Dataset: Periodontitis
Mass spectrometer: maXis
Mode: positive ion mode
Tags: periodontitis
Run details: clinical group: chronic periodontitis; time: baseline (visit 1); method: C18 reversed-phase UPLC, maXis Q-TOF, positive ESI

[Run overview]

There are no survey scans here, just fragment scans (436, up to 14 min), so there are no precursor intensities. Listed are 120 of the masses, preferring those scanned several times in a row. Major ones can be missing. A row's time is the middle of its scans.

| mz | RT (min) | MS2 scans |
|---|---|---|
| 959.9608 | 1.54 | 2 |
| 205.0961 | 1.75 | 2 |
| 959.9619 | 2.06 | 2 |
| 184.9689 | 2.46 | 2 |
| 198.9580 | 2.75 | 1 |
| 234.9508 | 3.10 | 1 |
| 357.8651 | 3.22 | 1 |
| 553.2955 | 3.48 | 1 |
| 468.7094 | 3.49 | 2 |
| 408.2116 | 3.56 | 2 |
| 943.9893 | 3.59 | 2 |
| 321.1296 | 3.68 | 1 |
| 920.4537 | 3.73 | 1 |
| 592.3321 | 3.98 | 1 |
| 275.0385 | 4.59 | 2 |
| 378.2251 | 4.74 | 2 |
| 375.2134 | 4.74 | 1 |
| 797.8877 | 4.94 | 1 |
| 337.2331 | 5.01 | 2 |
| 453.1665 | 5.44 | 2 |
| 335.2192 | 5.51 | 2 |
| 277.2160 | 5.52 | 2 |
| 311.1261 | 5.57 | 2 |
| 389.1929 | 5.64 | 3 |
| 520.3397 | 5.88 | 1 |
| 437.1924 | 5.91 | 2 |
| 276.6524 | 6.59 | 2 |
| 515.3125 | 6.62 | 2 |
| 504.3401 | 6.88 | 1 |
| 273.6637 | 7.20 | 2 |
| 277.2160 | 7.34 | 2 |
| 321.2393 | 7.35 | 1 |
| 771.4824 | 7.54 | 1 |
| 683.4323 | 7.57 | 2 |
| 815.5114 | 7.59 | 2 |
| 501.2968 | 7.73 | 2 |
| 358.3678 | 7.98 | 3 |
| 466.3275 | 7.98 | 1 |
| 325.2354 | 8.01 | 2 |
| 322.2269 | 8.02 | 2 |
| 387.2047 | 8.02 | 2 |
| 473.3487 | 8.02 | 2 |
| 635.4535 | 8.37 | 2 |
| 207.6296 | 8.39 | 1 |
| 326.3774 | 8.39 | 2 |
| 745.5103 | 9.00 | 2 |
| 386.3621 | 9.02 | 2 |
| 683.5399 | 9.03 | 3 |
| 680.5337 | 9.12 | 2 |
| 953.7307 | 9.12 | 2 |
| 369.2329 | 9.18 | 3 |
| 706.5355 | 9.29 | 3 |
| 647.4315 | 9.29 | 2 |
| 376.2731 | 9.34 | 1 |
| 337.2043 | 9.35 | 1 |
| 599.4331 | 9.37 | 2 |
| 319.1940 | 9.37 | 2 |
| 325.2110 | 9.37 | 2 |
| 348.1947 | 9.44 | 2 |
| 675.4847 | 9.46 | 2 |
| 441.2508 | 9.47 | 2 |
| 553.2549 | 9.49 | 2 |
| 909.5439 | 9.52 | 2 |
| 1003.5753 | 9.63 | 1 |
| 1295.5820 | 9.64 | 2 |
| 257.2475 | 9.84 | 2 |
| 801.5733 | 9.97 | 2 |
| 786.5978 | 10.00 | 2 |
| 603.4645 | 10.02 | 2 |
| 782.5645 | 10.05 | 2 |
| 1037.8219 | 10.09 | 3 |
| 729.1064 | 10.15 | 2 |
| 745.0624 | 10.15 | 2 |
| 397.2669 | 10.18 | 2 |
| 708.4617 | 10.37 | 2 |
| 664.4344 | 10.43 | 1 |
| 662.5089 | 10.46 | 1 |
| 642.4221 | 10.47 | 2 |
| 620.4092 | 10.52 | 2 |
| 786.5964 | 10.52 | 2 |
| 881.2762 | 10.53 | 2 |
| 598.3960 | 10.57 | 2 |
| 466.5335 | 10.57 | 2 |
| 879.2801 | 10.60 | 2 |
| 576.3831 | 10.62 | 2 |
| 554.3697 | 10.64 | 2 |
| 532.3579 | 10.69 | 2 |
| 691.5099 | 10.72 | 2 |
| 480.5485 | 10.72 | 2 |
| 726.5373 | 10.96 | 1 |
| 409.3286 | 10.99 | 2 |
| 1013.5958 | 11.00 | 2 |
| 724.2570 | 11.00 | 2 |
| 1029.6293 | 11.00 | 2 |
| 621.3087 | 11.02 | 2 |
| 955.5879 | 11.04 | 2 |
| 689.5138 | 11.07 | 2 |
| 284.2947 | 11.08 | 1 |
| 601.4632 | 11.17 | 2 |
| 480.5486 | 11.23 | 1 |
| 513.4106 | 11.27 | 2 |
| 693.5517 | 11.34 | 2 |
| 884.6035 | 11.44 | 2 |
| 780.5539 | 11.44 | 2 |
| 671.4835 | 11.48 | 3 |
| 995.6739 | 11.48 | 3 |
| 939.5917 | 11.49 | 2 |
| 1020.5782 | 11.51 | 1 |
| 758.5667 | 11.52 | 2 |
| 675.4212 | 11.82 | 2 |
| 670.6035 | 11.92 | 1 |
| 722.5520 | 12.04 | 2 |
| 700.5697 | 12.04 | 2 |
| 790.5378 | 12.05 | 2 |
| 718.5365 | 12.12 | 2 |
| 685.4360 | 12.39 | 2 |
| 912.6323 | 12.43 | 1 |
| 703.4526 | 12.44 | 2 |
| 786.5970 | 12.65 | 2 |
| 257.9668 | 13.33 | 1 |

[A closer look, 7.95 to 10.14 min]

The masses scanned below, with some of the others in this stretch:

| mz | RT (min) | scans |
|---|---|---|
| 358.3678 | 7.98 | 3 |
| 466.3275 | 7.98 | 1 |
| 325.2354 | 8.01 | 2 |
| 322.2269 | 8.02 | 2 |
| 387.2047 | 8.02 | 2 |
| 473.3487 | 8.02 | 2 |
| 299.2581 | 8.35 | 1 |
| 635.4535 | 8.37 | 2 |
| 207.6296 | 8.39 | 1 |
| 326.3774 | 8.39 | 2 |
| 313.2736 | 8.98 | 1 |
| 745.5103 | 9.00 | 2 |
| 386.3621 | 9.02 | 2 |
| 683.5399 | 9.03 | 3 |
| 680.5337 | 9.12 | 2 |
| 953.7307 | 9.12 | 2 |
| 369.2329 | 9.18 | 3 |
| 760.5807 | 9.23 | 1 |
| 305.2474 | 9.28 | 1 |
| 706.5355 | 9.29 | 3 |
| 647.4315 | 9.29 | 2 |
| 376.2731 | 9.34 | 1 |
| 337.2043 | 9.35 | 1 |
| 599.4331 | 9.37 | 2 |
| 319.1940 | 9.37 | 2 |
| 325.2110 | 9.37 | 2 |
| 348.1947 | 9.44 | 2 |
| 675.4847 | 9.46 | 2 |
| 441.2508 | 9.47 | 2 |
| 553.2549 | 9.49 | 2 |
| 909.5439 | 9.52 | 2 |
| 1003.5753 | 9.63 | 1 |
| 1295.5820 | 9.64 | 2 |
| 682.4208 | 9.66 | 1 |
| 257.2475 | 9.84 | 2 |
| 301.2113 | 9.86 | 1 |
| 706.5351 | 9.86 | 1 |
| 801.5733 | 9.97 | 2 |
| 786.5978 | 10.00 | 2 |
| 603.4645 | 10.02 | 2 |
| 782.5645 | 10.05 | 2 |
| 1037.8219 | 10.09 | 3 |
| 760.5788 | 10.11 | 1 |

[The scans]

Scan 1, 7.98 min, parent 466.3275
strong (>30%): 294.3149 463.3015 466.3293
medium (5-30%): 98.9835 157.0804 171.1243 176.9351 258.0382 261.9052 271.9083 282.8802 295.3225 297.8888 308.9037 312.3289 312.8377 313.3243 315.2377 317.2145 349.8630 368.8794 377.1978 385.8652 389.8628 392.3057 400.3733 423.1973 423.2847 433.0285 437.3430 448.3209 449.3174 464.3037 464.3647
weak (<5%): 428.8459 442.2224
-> Tentative composition C23H49NO6P+. This scan alone may not settle the call.

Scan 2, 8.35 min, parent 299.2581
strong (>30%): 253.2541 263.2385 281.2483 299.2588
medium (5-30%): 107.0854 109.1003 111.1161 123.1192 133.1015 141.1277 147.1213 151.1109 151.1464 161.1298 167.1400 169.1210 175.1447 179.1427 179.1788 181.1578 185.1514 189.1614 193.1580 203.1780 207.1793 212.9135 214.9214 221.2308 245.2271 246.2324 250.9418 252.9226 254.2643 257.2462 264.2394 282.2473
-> Tentative composition C18H35O3+. The call may need more than this one scan.
Peak assignments: 107.0854 = C8H11+ | 109.1003 = C8H13+ | 111.1161 = C8H15+ | 133.1015 = C10H13+ | 141.1277 = C9H17O+ | 151.1109 = C10H15O+ | 169.1210 = C10H17O2+ | 179.1788 = C13H23+ | 181.1578 = C12H21O+ | 203.1780 = C15H23+ | 245.2271 = C18H29+ | 253.2541 = C17H33O+ | 257.2462 = C16H33O2+ | 263.2385 = C18H31O+ | 281.2483 = C18H33O2+ | 299.2588 = precursor

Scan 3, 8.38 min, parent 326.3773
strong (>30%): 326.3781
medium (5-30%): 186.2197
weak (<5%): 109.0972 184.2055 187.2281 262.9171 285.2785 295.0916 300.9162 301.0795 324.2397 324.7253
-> Tentative composition C22H48N+.

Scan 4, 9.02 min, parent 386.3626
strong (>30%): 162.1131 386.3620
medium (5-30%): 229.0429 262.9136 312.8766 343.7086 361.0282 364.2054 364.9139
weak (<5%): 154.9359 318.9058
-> Tentative composition C23H48NO3+.
Peak assignments: 162.1131 = C7H16NO3+ | 386.3620 = precursor

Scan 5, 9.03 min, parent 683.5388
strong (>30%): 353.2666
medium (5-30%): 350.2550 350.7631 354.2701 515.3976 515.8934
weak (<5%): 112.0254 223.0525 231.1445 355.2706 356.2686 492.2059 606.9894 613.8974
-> The ion is C38H76NaO8+.

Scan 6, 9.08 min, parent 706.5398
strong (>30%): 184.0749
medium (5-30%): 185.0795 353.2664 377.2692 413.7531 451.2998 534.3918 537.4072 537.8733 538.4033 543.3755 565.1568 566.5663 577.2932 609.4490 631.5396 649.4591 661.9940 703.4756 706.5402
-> Lipid: PC 30:0 (C38H76NO8P, [M+H]+). Sum composition; the individual chains are not resolved.
Peak assignments: 353.2664 = C21H37O4+ | 377.2692 = C23H37O4+ | 534.3918 = C28H57NO6P+ | 609.4490 = C32H66O8P+ | 706.5402 = precursor

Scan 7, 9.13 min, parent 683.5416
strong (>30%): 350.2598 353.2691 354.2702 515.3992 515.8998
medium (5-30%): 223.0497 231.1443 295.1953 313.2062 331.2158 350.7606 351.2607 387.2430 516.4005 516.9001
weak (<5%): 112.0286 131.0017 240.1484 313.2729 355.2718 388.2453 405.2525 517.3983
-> The ion is C38H76NaO8+.
Peak assignments: 331.2158 = C17H31O6+ | 515.3992 = C29H55O7+

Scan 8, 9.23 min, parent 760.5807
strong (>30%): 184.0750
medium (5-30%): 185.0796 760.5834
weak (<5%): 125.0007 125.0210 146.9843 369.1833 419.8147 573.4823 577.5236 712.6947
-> Likely formula C42H82NO8P ([M+H]+, ion C42H83NO8P+).

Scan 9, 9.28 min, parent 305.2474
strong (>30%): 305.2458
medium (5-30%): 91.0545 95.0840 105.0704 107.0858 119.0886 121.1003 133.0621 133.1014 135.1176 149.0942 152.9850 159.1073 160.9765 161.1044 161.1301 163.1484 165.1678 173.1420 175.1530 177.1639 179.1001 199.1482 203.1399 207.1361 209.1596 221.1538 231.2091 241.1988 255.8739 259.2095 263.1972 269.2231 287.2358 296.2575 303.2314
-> The ion is C20H33O2+.

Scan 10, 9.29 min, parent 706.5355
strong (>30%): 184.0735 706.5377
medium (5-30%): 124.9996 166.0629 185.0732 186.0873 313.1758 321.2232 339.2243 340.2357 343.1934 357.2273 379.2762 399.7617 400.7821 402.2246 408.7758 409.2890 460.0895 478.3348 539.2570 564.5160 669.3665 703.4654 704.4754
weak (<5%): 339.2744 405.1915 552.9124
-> phosphatidylcholine; PC 30:0; C38H76NO8P; [M+H]+.
Peak assignments: 124.9996 = C2H6O4P+ | 166.0629 = C5H13NO3P+ | 184.0735 = C5H15NO4P+ | 186.0873 = C5H17NO4P+ | 402.2246 = C16H37NO8P+ | 564.5160 = C32H71NO4P+ | 706.5377 = precursor

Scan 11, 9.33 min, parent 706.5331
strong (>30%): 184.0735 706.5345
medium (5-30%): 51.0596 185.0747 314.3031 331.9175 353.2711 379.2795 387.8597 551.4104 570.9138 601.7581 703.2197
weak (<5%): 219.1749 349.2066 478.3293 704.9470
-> A weak lead: PC 30:0, C38H76NO8P, [M+H]+. This scan alone may not settle the call.
Peak assignments: 184.0735 = C5H15NO4P+ | 219.1749 = C15H23O+ | 314.3031 = C19H40NO2+ | 353.2711 = C21H37O4+ | 478.3293 = C24H49NO6P+ | 551.4104 = C29H60O7P+ | 706.5345 = precursor

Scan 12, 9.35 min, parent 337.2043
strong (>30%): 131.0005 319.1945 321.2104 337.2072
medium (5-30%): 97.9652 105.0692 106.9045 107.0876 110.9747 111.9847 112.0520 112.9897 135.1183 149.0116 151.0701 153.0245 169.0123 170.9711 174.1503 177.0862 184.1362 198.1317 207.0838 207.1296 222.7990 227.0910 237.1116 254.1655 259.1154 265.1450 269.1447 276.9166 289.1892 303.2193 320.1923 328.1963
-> Neutral losses: H2O to 319.1945, C5H8 to 269.1447.

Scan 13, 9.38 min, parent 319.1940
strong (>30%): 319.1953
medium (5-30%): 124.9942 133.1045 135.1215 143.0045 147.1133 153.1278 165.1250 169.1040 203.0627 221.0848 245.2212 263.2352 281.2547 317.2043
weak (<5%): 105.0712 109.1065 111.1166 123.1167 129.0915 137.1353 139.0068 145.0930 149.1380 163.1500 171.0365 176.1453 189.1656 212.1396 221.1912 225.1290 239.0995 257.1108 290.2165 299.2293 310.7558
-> Unassigned.

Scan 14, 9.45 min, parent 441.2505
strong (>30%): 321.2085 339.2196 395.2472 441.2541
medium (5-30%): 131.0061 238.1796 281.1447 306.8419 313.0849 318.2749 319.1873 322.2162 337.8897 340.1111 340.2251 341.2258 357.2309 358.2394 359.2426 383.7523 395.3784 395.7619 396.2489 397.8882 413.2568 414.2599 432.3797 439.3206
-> Ranked ion formulas (unconfirmed): C24H33N4O4+ 0.24. Neutral losses: CH2O2 to 395.2472.

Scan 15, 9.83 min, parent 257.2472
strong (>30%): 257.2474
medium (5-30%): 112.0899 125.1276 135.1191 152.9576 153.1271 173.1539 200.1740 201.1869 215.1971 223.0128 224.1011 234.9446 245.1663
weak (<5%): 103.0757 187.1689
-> The ion is C16H33O2+. This scan alone may not settle the call.

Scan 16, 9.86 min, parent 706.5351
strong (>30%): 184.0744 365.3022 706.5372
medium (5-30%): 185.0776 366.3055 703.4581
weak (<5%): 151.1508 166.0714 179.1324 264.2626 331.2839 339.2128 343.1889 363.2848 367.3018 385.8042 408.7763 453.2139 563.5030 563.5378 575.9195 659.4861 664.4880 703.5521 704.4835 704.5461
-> PC 30:0, C38H76NO8P, [M+H]+; phosphatidylcholine by its class-specific fragments.
Peak assignments: 365.3022 = C23H41O3+ | 706.5372 = precursor

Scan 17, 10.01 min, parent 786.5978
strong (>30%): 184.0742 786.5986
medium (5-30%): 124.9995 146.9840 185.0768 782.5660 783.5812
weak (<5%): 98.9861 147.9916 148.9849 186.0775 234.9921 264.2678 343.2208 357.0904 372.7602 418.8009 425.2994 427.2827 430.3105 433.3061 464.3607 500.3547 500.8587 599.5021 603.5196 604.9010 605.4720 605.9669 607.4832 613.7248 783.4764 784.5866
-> The ion is C44H85NO8P+. Class: Glycerophospholipids.
Peak assignments: 124.9995 = C2H6O4P+ | 146.9840 = C4H4O4P+ | 786.5986 = precursor

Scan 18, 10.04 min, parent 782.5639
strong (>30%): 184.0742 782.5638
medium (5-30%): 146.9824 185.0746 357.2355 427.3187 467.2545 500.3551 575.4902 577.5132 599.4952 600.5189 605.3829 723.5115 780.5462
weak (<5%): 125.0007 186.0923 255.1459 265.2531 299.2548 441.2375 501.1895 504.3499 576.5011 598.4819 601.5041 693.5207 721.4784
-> Tentative composition C42H82NNaO8P+. Another ion of the same compound would help confirm this.
Peak assignments: 146.9824 = C2H5NaO4P+ | 186.0923 = C12H12NO+ | 467.2545 = C23H41NaO6P+ | 782.5638 = precursor

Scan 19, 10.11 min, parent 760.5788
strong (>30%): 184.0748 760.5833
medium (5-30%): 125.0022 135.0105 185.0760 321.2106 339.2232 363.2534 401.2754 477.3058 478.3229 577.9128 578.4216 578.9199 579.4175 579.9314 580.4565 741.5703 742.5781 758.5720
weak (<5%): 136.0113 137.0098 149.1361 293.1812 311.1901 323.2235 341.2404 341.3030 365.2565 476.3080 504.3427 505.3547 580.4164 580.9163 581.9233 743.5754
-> Likely the lipid PC 34:1 (C42H82NO8P, [M+H]+).
Peak assignments: 363.2534 = C22H35O4+ | 504.3427 = C26H51NO6P+ | 578.4216 = C30H61NO7P+ | 742.5781 = C42H81NO7P+ | 760.5833 = precursor

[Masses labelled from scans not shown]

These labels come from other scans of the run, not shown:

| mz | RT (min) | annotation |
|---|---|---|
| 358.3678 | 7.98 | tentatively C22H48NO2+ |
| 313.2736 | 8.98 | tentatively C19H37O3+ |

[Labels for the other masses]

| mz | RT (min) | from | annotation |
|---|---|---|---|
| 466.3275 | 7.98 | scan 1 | tentatively C23H49NO6P+ |
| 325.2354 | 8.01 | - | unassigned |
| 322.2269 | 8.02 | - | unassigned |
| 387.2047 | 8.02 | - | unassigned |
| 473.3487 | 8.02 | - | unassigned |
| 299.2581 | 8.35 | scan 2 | tentatively C18H35O3+ |
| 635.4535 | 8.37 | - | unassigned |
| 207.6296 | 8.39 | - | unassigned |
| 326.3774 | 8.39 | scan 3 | tentatively C22H48N+ |
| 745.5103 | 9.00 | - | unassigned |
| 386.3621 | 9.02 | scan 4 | tentatively C23H48NO3+ |
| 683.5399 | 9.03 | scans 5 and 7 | C38H76NaO8+ |
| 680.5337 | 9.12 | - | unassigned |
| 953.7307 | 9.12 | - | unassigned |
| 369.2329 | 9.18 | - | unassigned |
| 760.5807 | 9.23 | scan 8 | probably C42H82NO8P [M+H]+ |
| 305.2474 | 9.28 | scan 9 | probably C20H33O2+ |
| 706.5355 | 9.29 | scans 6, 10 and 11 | PC 30:0, C38H76NO8P [M+H]+ |
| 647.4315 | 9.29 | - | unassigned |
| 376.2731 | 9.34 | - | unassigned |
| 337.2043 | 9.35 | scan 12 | unassigned |
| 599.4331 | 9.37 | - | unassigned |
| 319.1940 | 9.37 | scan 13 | unassigned |
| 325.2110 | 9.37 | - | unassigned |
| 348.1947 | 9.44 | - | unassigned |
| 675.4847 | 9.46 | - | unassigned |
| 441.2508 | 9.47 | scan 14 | unassigned |
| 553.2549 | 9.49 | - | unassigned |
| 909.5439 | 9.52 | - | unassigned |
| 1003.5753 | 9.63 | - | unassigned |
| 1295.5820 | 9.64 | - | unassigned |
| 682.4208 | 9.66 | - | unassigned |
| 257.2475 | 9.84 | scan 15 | probably C16H33O2+ |
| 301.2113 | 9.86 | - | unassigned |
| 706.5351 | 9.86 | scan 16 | PC 30:0, C38H76NO8P [M+H]+ |
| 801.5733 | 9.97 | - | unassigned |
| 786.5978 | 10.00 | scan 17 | C44H85NO8P+ |
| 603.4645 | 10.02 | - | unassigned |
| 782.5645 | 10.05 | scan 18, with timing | probably [M+Na]+ of the molecule that gives 760.5788 (likely PC 34:1) |
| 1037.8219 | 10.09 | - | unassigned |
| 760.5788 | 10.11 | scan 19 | likely PC 34:1, C42H82NO8P [M+H]+ |

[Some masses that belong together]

- At 10.11 min, 2 masses probably come from one molecule, likely PC 34:1 (C42H82NO8P): 760.5788 [M+H]+ and 782.5645 [M+Na]+.